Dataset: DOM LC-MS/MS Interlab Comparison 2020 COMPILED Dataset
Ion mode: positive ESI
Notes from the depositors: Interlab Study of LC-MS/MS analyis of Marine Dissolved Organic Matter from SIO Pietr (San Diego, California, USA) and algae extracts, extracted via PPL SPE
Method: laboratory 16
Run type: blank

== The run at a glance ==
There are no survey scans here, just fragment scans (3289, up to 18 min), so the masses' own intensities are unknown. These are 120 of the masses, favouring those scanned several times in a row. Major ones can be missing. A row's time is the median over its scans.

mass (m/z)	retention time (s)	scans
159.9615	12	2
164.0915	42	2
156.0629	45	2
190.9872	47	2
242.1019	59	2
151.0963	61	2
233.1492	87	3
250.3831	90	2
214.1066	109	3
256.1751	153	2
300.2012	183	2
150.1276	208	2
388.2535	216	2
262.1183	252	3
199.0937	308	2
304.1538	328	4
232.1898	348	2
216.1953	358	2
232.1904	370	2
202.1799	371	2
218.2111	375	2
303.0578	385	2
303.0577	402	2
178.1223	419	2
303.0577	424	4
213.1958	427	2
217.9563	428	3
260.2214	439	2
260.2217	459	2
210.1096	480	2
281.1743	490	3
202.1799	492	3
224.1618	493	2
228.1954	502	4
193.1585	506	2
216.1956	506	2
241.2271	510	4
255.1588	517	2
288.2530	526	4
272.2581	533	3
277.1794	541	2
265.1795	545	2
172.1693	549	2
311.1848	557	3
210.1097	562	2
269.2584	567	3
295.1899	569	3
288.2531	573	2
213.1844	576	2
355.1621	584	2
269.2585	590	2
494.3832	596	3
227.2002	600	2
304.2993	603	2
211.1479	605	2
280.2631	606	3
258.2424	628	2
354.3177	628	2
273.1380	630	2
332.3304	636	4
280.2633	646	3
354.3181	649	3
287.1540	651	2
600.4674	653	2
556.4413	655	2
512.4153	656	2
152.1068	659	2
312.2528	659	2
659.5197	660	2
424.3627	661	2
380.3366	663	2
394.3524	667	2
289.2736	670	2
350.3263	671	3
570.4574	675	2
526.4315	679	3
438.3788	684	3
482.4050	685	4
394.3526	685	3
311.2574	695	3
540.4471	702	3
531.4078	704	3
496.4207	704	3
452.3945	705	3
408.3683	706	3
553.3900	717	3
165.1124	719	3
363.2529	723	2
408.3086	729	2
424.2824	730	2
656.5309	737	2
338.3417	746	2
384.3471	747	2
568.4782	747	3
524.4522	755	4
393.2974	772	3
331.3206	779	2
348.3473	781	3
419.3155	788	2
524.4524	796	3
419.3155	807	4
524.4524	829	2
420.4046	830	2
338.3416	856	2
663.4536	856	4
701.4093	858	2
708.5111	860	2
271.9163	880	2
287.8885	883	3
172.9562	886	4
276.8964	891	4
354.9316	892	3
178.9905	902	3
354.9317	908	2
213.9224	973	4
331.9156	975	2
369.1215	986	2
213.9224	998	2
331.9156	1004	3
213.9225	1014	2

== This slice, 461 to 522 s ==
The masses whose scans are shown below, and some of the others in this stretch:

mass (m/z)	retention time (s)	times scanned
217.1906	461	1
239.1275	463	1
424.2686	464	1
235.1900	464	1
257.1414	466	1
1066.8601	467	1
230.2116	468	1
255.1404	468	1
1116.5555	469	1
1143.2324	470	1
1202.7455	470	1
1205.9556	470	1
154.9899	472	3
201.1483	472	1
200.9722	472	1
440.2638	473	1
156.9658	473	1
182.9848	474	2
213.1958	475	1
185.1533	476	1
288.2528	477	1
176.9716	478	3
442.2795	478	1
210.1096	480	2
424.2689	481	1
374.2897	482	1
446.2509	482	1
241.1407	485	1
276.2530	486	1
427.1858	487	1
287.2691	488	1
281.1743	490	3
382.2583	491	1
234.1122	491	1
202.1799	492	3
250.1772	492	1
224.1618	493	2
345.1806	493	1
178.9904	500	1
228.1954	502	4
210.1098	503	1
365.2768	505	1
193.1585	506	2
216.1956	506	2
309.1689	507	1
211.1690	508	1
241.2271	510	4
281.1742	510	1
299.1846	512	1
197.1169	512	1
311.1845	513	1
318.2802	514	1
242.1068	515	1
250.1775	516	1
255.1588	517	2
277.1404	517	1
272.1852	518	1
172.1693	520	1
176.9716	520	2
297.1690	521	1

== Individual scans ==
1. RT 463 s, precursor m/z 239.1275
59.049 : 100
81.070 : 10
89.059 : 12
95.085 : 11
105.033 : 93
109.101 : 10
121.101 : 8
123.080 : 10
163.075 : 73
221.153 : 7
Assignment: Assigned ions: 105.033 C7H5O+, 59.049 C3H7O+. Likely formula C13H18O4 ([M+H]+, ion C13H19O4+).
Structure candidates for C13H18O4 [M+H]+, most likely first:
- 1-(2-hydroxypropoxy)propan-2-yl benzoate, CC(O)COCC(C)OC(=O)c1ccccc1, p=0.10
- not listed, p=0.90

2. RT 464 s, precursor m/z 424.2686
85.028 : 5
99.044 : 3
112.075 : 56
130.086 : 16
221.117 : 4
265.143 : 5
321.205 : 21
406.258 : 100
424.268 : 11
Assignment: Likely formula C23H37NO6 ([M+H]+, ion C23H38NO6+).

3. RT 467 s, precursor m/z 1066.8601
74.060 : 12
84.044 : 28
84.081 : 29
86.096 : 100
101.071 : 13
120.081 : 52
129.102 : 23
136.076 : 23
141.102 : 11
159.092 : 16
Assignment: Unknown.

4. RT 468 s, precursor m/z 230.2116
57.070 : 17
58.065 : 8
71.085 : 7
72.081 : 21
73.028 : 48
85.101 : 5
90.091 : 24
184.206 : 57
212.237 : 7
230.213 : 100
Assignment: Likely formula C13H27NO2 ([M+H]+, ion C13H28NO2+).

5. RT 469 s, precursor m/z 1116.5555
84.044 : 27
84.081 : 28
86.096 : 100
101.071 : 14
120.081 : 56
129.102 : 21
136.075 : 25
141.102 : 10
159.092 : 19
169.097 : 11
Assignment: Unknown.

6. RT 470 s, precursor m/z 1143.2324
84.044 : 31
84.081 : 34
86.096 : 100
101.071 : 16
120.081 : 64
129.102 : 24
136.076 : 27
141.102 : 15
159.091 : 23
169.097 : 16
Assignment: Not annotated.

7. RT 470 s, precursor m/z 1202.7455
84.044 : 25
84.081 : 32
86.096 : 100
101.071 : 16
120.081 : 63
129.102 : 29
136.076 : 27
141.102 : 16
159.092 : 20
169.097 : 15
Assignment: Unknown.

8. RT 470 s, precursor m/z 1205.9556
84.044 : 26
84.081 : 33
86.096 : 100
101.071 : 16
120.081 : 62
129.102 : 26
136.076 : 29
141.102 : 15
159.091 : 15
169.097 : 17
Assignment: Unassigned.

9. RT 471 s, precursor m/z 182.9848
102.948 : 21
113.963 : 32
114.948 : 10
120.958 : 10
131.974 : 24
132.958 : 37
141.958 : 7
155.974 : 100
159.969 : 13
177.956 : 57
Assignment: Likely inorganic or metal-containing ion.

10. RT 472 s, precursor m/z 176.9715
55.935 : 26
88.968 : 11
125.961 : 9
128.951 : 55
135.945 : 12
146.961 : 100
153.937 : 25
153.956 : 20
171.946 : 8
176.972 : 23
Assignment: Likely inorganic or metal-containing ion.

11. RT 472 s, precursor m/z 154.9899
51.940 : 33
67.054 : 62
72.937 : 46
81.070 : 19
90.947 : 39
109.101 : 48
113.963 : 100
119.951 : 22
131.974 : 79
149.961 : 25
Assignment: Likely iron adduct ion: FeC4H7N2O+.

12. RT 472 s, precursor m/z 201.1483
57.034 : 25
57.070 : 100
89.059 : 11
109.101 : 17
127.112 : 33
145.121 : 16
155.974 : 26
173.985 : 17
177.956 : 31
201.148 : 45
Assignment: Likely formula C11H20O3 ([M+H]+, ion C11H21O3+). A better scan would help confirm this.

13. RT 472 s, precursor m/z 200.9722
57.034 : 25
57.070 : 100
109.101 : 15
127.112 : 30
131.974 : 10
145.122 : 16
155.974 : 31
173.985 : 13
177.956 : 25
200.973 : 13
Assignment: Likely iron adduct ion: FeC5H7NO4+.

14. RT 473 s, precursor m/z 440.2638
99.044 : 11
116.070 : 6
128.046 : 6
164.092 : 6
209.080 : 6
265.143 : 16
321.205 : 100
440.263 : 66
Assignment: Best ion formula, uncertain: C22H35N5NaO3+. This ion alone may not settle the call.

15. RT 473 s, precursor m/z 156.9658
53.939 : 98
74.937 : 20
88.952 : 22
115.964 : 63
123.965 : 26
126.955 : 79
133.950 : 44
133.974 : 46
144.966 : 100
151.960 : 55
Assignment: Likely inorganic or metal-containing ion.

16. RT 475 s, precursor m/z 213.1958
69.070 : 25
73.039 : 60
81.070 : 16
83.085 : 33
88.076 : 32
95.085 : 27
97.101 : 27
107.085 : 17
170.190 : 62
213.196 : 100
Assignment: Fragment formulas: 170.190 C11H24N+, 88.076 C4H10NO+, 83.085 C6H11+, 73.039 C2H5N2O+. Likely formula C12H24N2O ([M+H]+, ion C12H25N2O+).
Structure candidates for C12H24N2O [M+H]+, most likely first:
- C=CCCCCCCCCCNC(N)=O (in silico), p=0.20
- not listed, p=0.80

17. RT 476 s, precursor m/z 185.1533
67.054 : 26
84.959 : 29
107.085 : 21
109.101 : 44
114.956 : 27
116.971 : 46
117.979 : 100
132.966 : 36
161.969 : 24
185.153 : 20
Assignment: Assigned product ions: 109.101 C8H13+, 107.085 C8H11+, 67.054 C5H7+. Best ion formula, uncertain: C11H21O2+. Much of the strong signal is not assigned to this ion.

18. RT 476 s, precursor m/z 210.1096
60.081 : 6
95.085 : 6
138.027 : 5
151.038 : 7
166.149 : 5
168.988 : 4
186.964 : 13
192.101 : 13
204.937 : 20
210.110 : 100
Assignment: No confident match or formula.

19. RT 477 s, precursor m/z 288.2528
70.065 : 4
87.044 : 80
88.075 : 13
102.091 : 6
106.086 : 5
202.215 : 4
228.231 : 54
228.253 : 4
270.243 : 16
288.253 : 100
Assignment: Peaks explained: 270.243 C16H32NO2+, 228.231 C14H30NO+, 106.086 C4H12NO2+, 102.091 C5H12NO+, 88.075 C4H10NO+, 87.044 C4H7O2+. Likely formula C16H33NO3 ([M+H]+, ion C16H34NO3+).
Structure candidates for C16H33NO3 [M+H]+, most likely first:
- CCCCCCCCCCN(CCO)CCOC(C)=O (in silico), p=0.20
- not listed, p=0.80

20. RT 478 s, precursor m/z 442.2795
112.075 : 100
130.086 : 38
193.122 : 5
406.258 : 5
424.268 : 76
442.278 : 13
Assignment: Assigned ions: 424.268 C23H38NO6+, 112.075 C6H10NO+. Best ion formula, uncertain: C23H40NO7+.

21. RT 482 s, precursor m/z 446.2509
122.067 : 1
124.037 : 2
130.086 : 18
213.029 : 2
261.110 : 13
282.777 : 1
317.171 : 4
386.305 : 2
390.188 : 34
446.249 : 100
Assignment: The ion is C23H37NNaO6+. This ion alone may not settle the call.

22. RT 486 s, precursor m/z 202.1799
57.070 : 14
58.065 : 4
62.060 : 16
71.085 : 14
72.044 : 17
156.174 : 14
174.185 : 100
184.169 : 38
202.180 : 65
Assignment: Assigned product ions: 184.169 C11H22NO+, 174.185 C10H24NO+, 72.044 C3H6NO+, 62.060 C2H8NO+. Likely formula C11H23NO2 ([M+H]+, ion C11H24NO2+). Class: Carboxylic acids and derivatives.
Structure candidates for C11H23NO2 [M+H]+, most likely first:
- CCCCCCCCN(C=O)CCO (in silico), p=0.19
- not listed, p=0.81

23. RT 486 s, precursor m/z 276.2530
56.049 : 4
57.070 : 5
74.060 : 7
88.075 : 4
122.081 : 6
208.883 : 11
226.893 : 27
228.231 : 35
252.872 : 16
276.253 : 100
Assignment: Fragments: 228.231 C14H30NO+, 74.060 C3H8NO+. Best ion formula, uncertain: C15H34NO3+.
Structure candidates for C15H33NO3 [M+H]+, most likely first:
- CCCCCCCCCCC[N+]([O-])(CCO)CCO (in silico), p=0.16
- not listed, p=0.84

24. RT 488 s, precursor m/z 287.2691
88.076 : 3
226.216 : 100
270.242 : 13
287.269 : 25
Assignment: Fragments: 270.242 C16H32NO2+, 226.216 C14H28NO+. Likely formula C16H34N2O2 ([M+H]+, ion C16H35N2O2+).
Structure candidates for C16H34N2O2 [M+H]+, most likely first:
- N-[2-(2-hydroxyethylamino)ethyl]dodecanamide, CCCCCCCCCCCC(=O)NCCNCCO, p=0.23
- not listed, p=0.77

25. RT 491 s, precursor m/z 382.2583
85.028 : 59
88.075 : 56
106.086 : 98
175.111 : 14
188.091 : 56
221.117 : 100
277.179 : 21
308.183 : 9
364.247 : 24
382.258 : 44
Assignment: Fragment formulas: 364.247 C21H34NO4+, 221.117 C13H17O3+, 188.091 C8H14NO4+, 106.086 C4H12NO2+, 88.075 C4H10NO+, 85.028 C4H5O2+. Likely formula C21H35NO5 ([M+H]+, ion C21H36NO5+).

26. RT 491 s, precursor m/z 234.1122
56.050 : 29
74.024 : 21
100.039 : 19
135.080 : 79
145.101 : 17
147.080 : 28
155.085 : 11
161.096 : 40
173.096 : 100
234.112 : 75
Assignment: Fragment formulas: 173.096 C12H13O+, 161.096 C11H13O+, 135.080 C9H11O+. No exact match. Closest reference: Metaxalone, Cc1cc(C)cc(OCC2CNC(=O)O2)c1 ([M+H]+ 222.1125), shifted by +12.0000 (+C). Formula C13H15NO3, [M+H]+. Treat the relationship as a lead only.

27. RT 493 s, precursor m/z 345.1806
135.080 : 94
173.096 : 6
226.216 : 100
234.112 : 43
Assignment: Best ion formula, uncertain: C19H25N2O4+.

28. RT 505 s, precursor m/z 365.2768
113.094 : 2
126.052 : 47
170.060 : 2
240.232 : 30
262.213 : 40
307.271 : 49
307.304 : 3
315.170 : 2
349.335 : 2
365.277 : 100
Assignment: Fragment formulas: 307.271 C17H36N2NaO+, 126.052 C4H9NNaO2+. Lauramidopropyl betaine, CCCCCCCCCCCC(=O)NCCC[N+](C)(C)CC(=O)[O-] or a close isomer (C19H38N2O3, [M+Na]+).

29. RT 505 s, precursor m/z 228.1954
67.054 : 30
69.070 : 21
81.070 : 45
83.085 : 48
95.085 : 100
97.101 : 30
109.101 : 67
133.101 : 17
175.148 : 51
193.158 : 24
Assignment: Fragments: 109.101 C8H13+, 95.085 C7H11+. The ion is C13H26NO2+. Class: Fatty Acyls.

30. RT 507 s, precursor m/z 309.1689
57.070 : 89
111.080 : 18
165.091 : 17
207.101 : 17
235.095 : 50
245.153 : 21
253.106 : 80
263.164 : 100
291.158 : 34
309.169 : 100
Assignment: Peaks explained: 263.164 C16H23O3+, 253.106 C13H17O5+, 57.070 C4H9+. The ion is C17H25O5+.

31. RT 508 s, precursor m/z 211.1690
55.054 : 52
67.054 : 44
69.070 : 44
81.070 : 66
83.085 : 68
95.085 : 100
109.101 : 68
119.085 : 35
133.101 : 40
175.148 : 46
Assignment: Assigned ions: 109.101 C8H13+, 95.085 C7H11+, 83.085 C6H11+, 81.070 C6H9+. Likely the lipid FA 13:1;O (C13H24O3, [M+H-H2O]+).

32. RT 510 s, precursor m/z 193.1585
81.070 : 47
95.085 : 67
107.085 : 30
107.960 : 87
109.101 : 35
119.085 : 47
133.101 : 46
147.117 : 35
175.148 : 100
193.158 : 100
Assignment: Appears at about the same time as scan 31, and together they fit one molecule, C13H24O3, as [M+H-H2O]+ there and [M+H-2H2O]+ here. The ion is then C13H21O+.

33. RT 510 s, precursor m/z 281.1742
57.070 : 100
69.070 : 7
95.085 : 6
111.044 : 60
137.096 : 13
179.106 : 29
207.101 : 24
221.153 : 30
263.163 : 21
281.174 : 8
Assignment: Assigned product ions: 221.153 C14H21O2+, 179.106 C11H15O2+, 111.044 C6H7O2+, 57.070 C4H9+. The ion is C16H25O4+.

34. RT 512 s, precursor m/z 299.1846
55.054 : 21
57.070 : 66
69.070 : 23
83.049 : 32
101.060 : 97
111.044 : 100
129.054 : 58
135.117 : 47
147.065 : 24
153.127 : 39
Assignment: Fragments: 129.054 C6H9O3+, 111.044 C6H7O2+, 101.060 C5H9O2+, 57.070 C4H9+. The ion is C16H27O5+.

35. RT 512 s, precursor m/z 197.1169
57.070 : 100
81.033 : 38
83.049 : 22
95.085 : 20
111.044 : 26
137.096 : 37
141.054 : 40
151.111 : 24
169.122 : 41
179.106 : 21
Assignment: Fragments: 169.122 C10H17O2+, 57.070 C4H9+. The ion is C11H17O3+.

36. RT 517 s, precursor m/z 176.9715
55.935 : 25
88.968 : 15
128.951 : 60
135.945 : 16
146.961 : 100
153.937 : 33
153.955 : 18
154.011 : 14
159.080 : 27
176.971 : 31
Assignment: Likely inorganic or metal-containing ion.

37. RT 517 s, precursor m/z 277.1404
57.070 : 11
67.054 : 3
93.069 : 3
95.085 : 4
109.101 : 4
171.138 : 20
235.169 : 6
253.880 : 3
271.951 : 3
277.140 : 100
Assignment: Best ion formula, uncertain: C14H22NaO4+. This ion alone may not settle the call.

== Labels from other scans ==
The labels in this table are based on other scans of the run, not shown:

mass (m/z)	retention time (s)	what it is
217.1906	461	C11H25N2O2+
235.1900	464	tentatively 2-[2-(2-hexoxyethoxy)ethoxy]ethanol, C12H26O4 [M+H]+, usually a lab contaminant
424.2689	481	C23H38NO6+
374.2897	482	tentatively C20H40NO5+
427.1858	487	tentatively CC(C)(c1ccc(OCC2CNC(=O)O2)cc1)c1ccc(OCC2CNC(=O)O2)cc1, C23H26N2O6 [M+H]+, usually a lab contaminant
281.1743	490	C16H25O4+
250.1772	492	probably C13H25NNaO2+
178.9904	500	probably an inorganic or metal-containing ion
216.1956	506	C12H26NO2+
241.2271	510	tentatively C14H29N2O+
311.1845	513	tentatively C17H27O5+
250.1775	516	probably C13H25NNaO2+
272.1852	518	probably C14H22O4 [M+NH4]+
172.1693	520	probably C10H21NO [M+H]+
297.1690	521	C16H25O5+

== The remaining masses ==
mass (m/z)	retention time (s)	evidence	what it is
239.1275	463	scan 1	probably C13H18O4 [M+H]+
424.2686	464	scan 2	probably C23H37NO6 [M+H]+
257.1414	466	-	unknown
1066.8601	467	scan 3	unknown
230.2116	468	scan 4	probably C13H27NO2 [M+H]+
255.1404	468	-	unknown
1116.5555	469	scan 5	unknown
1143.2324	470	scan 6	unknown
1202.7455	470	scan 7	unknown
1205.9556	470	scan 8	unknown
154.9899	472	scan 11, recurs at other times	probably an iron adduct ion (perhaps background, or a peak's tail)
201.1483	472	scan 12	probably C11H20O3 [M+H]+
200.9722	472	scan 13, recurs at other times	probably an iron adduct ion (perhaps background, or a peak's tail)
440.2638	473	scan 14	tentatively C22H35N5NaO3+
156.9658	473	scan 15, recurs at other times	probably an inorganic or metal-containing ion (perhaps background, or a peak's tail)
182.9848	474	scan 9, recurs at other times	probably an inorganic or metal-containing ion (perhaps background, or a peak's tail)
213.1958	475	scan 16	probably C12H24N2O [M+H]+
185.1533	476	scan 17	tentatively C11H21O2+ (the spectrum may be mixed)
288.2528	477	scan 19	probably C16H33NO3 [M+H]+
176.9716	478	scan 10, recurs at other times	probably an inorganic or metal-containing ion (perhaps background, or a peak's tail)
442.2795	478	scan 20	tentatively C23H40NO7+
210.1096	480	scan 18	unknown
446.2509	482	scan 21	probably C23H37NNaO6+
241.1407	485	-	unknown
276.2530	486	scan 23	tentatively C15H34NO3+
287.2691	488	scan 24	probably C16H34N2O2 [M+H]+
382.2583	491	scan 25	probably C21H35NO5 [M+H]+
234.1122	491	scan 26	probably C13H15NO3 [M+H]+
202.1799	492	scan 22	probably C11H23NO2 [M+H]+
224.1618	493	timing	probably [M+Na]+ of the molecule that gives 202.1799 (C11H23NO2)
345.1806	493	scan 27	tentatively C19H25N2O4+
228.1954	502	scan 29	C13H26NO2+
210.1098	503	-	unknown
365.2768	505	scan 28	Lauramidopropyl betaine or an isomer, C19H38N2O3 [M+Na]+, usually a lab contaminant
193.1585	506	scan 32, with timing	probably [M+H-2H2O]+ of the molecule that gives 211.1690 (likely FA 13:1;O)
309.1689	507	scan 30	C17H25O5+
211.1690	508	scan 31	likely FA 13:1;O, C13H24O3 [M+H-H2O]+
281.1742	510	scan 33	C16H25O4+
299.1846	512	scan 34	C16H27O5+
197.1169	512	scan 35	C11H17O3+
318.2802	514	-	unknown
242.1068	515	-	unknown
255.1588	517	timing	probably [M+H]+ of the molecule that gives 272.1852 (C14H22O4)
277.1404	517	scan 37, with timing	probably [M+Na]+ of the molecule that gives 272.1852 (C14H22O4)
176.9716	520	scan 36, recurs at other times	probably an inorganic or metal-containing ion (perhaps background, or a peak's tail)

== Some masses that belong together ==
- At 492 s, 2 masses probably come from one molecule, C11H23NO2: 202.1799 [M+H]+ and 224.1618 [M+Na]+.
- At 508 s, 2 masses probably come from one molecule, likely FA 13:1;O (C13H24O3): 211.1690 [M+H-H2O]+ and 193.1585 [M+H-2H2O]+.
- At 518 s, 3 masses probably come from one molecule, C14H22O4: 272.1852 [M+NH4]+, 255.1588 [M+H]+ and 277.1404 [M+Na]+.